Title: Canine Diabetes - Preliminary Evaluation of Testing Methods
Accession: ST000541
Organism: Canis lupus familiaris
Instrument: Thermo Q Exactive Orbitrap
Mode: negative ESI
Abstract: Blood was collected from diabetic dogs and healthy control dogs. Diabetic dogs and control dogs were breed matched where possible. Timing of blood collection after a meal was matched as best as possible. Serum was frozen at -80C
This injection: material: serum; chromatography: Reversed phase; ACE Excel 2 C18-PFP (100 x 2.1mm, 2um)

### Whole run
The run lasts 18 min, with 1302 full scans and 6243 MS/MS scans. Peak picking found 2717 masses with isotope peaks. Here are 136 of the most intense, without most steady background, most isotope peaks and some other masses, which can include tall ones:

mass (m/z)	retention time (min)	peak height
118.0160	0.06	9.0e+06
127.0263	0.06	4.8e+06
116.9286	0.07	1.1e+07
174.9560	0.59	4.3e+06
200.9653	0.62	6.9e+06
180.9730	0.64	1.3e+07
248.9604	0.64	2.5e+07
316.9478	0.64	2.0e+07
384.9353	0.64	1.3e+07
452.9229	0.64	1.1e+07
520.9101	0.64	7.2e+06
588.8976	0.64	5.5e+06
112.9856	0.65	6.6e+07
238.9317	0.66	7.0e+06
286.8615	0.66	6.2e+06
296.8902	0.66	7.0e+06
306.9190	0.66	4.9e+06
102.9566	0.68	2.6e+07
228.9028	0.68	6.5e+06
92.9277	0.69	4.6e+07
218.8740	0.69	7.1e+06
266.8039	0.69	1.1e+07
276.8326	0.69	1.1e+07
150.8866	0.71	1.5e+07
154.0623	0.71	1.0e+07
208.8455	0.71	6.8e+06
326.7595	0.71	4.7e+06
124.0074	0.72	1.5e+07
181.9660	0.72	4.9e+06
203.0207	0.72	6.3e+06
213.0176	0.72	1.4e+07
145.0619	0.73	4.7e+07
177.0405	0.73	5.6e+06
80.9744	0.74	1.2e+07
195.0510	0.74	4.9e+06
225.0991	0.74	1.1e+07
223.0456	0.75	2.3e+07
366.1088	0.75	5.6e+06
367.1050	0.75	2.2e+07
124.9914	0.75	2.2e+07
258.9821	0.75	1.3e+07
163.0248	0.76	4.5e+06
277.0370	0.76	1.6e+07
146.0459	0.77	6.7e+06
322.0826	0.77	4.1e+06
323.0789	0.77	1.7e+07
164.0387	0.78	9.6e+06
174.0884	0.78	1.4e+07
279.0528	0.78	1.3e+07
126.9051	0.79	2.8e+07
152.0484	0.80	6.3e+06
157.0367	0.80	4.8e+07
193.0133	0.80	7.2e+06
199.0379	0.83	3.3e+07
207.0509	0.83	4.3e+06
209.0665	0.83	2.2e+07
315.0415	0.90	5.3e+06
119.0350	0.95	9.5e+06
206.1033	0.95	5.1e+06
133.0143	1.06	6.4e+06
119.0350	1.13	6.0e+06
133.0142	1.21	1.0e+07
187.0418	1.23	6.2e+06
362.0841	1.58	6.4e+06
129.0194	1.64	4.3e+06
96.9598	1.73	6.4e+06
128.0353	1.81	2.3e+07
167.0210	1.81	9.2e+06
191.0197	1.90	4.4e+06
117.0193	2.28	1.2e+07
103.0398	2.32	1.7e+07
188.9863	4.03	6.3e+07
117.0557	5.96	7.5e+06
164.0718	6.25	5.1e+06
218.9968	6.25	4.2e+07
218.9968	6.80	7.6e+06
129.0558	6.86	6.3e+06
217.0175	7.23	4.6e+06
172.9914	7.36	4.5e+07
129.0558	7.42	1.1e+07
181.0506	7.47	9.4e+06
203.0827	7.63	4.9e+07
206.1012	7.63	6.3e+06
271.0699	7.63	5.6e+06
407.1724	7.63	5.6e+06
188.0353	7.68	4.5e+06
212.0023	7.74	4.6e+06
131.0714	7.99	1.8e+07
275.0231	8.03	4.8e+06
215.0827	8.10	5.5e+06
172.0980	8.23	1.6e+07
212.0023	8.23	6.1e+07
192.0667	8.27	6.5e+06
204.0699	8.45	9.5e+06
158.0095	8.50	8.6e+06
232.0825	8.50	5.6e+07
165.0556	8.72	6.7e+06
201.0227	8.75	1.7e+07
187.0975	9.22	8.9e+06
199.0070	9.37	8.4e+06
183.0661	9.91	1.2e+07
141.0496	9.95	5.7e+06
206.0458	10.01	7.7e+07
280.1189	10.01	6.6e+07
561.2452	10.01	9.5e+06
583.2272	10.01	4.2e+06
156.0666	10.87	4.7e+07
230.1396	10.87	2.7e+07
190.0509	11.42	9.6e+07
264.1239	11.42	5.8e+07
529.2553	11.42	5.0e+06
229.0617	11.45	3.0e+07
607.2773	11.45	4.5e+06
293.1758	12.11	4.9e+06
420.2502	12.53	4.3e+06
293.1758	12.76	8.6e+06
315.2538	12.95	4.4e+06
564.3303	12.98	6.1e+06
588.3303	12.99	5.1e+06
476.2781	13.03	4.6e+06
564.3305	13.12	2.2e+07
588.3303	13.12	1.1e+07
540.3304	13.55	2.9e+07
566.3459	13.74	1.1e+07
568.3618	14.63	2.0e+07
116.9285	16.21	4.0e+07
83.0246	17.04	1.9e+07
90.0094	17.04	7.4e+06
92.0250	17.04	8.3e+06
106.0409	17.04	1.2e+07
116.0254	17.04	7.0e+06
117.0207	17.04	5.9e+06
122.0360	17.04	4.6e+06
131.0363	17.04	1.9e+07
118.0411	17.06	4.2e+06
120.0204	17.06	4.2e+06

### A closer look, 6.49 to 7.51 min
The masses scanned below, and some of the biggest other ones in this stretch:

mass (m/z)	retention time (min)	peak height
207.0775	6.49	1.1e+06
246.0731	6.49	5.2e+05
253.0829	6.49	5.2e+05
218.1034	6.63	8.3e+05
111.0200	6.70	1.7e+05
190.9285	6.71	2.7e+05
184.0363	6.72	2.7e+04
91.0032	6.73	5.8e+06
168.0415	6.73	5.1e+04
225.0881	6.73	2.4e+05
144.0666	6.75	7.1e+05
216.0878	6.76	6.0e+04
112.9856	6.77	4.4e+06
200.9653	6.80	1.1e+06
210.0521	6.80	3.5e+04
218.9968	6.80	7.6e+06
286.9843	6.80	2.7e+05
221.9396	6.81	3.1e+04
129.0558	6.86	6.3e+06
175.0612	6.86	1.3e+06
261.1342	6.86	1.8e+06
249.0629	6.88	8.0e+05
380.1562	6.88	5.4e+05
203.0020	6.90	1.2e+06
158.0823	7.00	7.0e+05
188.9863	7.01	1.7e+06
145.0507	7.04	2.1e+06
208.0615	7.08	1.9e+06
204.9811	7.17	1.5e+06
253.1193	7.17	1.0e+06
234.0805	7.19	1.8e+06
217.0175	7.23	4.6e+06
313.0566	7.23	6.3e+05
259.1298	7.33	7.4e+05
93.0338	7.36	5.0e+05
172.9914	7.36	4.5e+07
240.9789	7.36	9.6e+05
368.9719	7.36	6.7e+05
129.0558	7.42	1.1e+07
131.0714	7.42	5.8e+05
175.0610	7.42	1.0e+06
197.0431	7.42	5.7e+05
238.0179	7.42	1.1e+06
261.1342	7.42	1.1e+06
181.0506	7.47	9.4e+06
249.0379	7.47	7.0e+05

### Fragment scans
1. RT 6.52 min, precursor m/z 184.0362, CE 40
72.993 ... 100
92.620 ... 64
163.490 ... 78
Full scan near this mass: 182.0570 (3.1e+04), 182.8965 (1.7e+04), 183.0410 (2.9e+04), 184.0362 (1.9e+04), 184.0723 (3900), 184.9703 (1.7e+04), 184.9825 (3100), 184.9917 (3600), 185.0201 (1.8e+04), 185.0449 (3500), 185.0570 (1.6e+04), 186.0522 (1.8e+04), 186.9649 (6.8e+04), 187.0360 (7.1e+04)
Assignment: Best ion formula, uncertain: C6H6N3O4-. Another ion of the same compound would help confirm this. Some main peaks are unassigned, so the spectrum may be mixed.

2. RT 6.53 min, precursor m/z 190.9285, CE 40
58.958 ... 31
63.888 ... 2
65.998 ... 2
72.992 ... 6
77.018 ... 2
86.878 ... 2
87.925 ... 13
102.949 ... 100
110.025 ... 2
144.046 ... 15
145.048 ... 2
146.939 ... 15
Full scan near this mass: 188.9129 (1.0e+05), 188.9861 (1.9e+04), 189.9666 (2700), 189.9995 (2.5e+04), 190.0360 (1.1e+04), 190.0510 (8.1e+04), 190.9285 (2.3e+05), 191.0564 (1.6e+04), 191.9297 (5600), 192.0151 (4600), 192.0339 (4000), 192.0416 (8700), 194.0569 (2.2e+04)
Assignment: Likely inorganic or metal-containing ion.

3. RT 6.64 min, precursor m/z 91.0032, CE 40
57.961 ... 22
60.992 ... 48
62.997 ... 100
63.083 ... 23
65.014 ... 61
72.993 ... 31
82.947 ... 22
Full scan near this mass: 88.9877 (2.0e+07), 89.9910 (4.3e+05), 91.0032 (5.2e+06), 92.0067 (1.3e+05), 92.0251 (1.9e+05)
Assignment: Neutral losses: H2O to 72.993, CH2O to 60.992. No formula scored well. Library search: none.

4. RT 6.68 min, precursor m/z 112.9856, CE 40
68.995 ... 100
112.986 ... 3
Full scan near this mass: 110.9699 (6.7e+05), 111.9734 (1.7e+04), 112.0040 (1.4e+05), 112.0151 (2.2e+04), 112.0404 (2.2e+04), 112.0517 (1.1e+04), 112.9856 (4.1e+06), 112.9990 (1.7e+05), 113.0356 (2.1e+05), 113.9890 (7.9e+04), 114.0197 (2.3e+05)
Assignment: Likely Trifluoroacetic acid, O=C(O)C(F)(F)F (C2HF3O2, [M-H]-). Likely class: Carboxylic acids and derivatives. This scan alone may not settle the call.
Chance of each structure for C2HF3O2 [M-H]-: Trifluoroacetic acid, O=C(O)C(F)(F)F: 0.77 | something else: 0.23
Peak formulas, by exact mass: 68.995 CF3- | 112.986 precursor

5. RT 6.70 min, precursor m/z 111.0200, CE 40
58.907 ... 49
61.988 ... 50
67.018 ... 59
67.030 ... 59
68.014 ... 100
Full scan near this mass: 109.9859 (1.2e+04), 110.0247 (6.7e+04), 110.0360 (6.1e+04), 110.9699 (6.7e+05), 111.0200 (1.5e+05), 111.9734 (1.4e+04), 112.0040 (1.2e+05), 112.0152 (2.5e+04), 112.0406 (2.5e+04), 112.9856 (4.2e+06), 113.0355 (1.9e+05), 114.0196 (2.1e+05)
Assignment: Ion formula C4H3N2O2-; adduct and structure open.
Peak formulas, by exact mass: 67.030 C3H3N2- | 68.014 C3H2NO-

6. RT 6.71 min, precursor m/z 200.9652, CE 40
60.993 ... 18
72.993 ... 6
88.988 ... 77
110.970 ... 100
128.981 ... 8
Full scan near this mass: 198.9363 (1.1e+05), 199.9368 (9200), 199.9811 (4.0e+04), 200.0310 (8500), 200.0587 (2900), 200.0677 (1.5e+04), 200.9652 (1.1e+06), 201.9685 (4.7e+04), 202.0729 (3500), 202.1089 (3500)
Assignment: Likely inorganic or metal-containing ion.

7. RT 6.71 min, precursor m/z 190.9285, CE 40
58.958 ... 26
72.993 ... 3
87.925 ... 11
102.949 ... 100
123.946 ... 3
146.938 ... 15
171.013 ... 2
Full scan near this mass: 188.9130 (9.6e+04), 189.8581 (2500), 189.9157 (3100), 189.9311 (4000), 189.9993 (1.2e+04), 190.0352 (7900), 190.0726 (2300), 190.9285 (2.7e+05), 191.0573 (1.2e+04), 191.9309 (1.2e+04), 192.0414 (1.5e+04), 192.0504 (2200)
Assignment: Likely inorganic or metal-containing ion.

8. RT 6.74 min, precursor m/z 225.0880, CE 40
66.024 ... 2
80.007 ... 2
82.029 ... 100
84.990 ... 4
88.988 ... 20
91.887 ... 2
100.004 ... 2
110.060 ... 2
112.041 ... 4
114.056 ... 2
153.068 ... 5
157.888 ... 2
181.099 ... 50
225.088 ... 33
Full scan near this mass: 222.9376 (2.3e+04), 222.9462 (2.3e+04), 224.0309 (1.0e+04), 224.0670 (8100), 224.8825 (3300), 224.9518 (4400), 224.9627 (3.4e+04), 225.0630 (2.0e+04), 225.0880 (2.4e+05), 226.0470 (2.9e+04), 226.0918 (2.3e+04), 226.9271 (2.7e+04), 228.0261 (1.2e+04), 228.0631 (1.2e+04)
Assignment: Ion C10H13N2O4-, likely [M-H]- of C10H14N2O4; structure open. Likely class: Carboxylic acids and derivatives.
Chance of each structure for C10H14N2O4 [M-H]-: PyroGlu-Pro, O=C1CCC(C(=O)N2CCCC2C(=O)O)N1: 0.46 | O=C(O)C1CCC(=O)N1C(=O)C1CCCN1: 0.09 | CC1NC(C(=O)N2CCCC2C(=O)O)=CO1: 0.05 | Cc1ocnc1C(=O)NC(C(=O)O)C(C)C: 0.04 | Cc1coc(C(=O)NC(C(=O)O)C(C)C)n1: 0.04 | something else: 0.32
Peak formulas, by exact mass: 82.029 C4H4NO- | 88.988 C2HO4- | 112.041 C5H6NO2- | 181.099 C9H13N2O2- | 225.088 precursor

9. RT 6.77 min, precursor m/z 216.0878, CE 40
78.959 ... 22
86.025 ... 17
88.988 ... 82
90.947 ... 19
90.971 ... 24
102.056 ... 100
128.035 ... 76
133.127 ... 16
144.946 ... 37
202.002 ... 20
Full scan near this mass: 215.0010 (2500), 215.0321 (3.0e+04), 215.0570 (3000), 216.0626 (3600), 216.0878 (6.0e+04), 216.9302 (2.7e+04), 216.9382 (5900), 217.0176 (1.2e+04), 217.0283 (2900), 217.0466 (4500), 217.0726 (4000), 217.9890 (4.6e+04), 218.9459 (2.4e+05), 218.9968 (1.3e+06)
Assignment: [M-H]- of C9H15NO5; best candidate, uncertain: 2-(butanoylamino)pentanedioic acid, CCCC(=O)NC(CCC(=O)O)C(=O)O. Likely class: Carboxylic acids and derivatives.
Chance of each structure for C9H15NO5 [M-H]-: 2-(butanoylamino)pentanedioic acid, CCCC(=O)NC(CCC(=O)O)C(=O)O: 0.69 | something else: 0.31
Peak formulas, by exact mass: 86.025 C3H4NO2- | 88.988 C2HO4- | 102.056 C4H8NO2- | 128.035 C5H6NO3-

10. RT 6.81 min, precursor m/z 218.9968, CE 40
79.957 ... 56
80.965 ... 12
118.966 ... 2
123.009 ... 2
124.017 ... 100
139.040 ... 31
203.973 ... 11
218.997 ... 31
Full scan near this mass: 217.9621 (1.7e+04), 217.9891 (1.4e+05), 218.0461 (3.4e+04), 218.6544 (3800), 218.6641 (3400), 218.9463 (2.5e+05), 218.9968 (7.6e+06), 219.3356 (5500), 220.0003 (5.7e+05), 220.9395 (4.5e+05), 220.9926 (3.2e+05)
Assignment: Ion C7H7O6S-, likely [M-H]- of C7H8O6S; structure open. Likely class: Organic sulfuric acids and derivatives.
Chance of each structure for C7H8O6S [M-H]-: COc1cc(OS(=O)(=O)O)ccc1O (in silico): 0.13 | (4-hydroxy-2-methoxyphenyl) hydrogen sulfate, COc1cc(O)ccc1OS(=O)(=O)O: 0.09 | 2-methylpyrogallol sulfate, COc1c(O)cccc1OS(=O)(=O)O: 0.06 | something else: 0.72
Peak formulas, by exact mass: 80.965 HO3S- | 124.017 C6H4O3-• | 139.040 C7H7O3- | 203.973 C6H4O6S-• | 218.997 precursor

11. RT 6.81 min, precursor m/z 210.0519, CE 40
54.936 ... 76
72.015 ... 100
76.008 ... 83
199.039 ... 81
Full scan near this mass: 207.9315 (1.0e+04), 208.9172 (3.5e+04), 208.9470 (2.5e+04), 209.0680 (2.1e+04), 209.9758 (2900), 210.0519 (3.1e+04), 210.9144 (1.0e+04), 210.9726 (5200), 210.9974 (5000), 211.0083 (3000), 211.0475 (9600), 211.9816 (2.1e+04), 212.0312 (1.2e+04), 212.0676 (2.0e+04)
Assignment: Best ion formula, uncertain: C8H8N3O4-. Some main peaks are unassigned, so the spectrum may be mixed.

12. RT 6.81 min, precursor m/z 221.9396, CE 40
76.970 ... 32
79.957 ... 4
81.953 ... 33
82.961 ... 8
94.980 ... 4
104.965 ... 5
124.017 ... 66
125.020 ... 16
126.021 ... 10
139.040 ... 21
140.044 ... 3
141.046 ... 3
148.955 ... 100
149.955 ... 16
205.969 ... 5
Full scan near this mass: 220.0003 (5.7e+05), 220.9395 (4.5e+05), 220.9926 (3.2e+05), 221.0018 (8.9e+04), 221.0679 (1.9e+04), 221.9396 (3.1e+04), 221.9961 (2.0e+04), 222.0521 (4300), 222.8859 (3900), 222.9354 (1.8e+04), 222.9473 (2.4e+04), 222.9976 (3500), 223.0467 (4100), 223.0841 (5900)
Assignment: Likely inorganic or metal-containing ion.

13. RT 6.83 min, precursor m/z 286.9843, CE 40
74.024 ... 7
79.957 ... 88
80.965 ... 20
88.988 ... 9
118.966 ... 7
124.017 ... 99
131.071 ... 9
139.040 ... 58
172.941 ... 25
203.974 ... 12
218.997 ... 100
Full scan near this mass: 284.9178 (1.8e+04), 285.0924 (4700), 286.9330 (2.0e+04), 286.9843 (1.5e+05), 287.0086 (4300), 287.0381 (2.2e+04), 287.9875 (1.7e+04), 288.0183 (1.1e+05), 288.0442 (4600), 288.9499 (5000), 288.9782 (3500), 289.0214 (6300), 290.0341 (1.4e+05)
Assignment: Comes out with scan 10, and together they fit one molecule, C7H8O6S, as [M-H]- there and [M-H+HCOONa]- here. The ion is then C8H8NaO8S-.
Peak formulas, by exact mass: 80.965 HO3S- | 88.988 C2HO4- | 124.017 C6H4O3-• | 139.040 C7H7O3- | 203.974 C6H4O6S-• | 218.997 C7H7O6S-

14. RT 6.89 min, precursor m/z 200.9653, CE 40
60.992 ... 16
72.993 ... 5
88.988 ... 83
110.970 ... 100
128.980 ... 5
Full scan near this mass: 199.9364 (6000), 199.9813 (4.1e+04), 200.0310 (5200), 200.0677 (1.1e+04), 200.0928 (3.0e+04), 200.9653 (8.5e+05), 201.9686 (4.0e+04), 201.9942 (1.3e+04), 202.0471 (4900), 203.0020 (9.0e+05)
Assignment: Likely inorganic or metal-containing ion.

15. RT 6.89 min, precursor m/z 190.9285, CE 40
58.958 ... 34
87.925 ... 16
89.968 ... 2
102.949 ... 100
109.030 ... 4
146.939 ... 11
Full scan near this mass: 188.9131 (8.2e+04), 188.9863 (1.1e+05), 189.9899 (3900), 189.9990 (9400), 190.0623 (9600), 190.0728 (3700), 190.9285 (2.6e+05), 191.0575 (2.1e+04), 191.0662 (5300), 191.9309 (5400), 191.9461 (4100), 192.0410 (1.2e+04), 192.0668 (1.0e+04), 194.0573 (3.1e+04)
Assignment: Likely inorganic or metal-containing ion.

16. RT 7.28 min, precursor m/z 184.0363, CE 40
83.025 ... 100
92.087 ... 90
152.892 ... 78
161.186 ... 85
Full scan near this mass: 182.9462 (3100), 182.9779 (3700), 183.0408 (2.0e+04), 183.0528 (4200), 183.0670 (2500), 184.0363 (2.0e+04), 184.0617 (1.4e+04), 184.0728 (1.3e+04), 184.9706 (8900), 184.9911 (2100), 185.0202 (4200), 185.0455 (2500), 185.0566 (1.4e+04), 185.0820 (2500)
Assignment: Best ion formula, uncertain: C6H6N3O4-. Some main peaks are unassigned, so the spectrum may be mixed. The spectrum may be mixed.

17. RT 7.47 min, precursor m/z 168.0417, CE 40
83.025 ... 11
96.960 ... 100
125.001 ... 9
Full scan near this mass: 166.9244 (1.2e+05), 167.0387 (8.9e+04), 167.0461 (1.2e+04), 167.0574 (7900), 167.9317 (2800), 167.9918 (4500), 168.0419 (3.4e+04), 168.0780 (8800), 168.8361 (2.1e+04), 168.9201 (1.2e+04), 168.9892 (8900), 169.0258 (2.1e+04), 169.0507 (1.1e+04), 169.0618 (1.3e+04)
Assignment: Best ion formula, uncertain: C6H6N3O3-. Another ion of the same compound would help confirm this. Some main peaks are unassigned, so the spectrum may be mixed. The spectrum may be mixed.

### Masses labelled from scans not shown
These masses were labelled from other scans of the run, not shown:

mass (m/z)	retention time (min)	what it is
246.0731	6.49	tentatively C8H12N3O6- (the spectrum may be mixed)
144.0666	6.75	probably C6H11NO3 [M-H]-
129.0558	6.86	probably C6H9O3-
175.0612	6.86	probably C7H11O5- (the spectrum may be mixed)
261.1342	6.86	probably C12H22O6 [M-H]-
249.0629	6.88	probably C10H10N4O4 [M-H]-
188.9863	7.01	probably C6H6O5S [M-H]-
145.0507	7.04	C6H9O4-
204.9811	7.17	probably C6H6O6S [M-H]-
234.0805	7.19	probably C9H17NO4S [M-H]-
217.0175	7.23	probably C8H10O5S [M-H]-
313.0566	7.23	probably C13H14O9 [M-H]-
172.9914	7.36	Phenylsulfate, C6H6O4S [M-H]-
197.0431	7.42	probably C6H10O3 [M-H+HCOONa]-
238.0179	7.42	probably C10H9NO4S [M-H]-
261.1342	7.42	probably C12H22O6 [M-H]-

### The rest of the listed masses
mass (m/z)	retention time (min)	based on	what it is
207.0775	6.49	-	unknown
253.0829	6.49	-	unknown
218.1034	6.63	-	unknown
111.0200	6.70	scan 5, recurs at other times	C4H3N2O2- (perhaps background, or a peak's tail)
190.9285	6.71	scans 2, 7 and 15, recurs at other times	probably an inorganic or metal-containing ion (perhaps background, or a peak's tail)
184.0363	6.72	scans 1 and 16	tentatively C6H6N3O4- (the spectrum may be mixed)
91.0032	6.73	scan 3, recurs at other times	unknown (perhaps background, or a peak's tail)
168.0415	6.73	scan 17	tentatively C6H6N3O3- (the spectrum may be mixed)
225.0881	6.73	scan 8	probably C10H14N2O4 [M-H]-
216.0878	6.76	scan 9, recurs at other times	tentatively 2-(butanoylamino)pentanedioic acid, C9H15NO5 [M-H]- (perhaps background, or a peak's tail)
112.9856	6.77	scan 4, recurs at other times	likely Trifluoroacetic acid, C2HF3O2 [M-H]-, usually a lab contaminant (perhaps background, or a peak's tail)
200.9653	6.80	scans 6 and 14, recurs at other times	probably an inorganic or metal-containing ion (perhaps background, or a peak's tail)
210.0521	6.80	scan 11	tentatively C8H8N3O4- (the spectrum may be mixed)
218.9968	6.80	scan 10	probably C7H8O6S [M-H]-
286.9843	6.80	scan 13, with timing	probably [M-H+HCOONa]- of the molecule that gives 218.9968 (C7H8O6S)
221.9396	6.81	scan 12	probably an inorganic or metal-containing ion
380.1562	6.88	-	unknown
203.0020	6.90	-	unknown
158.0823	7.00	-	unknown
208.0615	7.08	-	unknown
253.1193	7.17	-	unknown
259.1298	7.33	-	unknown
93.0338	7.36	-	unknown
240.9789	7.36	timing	probably [M-H+HCOONa]- of the molecule that gives 172.9914 (Phenylsulfate)
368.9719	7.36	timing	probably [2M+Na-2H]- of the molecule that gives 172.9914 (Phenylsulfate)
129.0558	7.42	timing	probably [M-H]- of the molecule that gives 197.0431 (C6H10O3)
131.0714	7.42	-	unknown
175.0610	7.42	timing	probably [M+HCOO]- of the molecule that gives 197.0431 (C6H10O3)
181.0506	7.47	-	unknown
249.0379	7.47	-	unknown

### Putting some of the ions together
- At 6.80 min, 2 masses probably come from one molecule, C7H8O6S: 218.9968 [M-H]- and 286.9843 [M-H+HCOONa]-.
- At 7.36 min, 3 masses probably come from one molecule, Phenylsulfate (C6H6O4S): 172.9914 [M-H]-, 240.9789 [M-H+HCOONa]- and 368.9719 [2M+Na-2H]-.
- At 7.42 min, 3 masses probably come from one molecule, C6H10O3: 197.0431 [M-H+HCOONa]-, 129.0558 [M-H]- and 175.0610 [M+HCOO]-.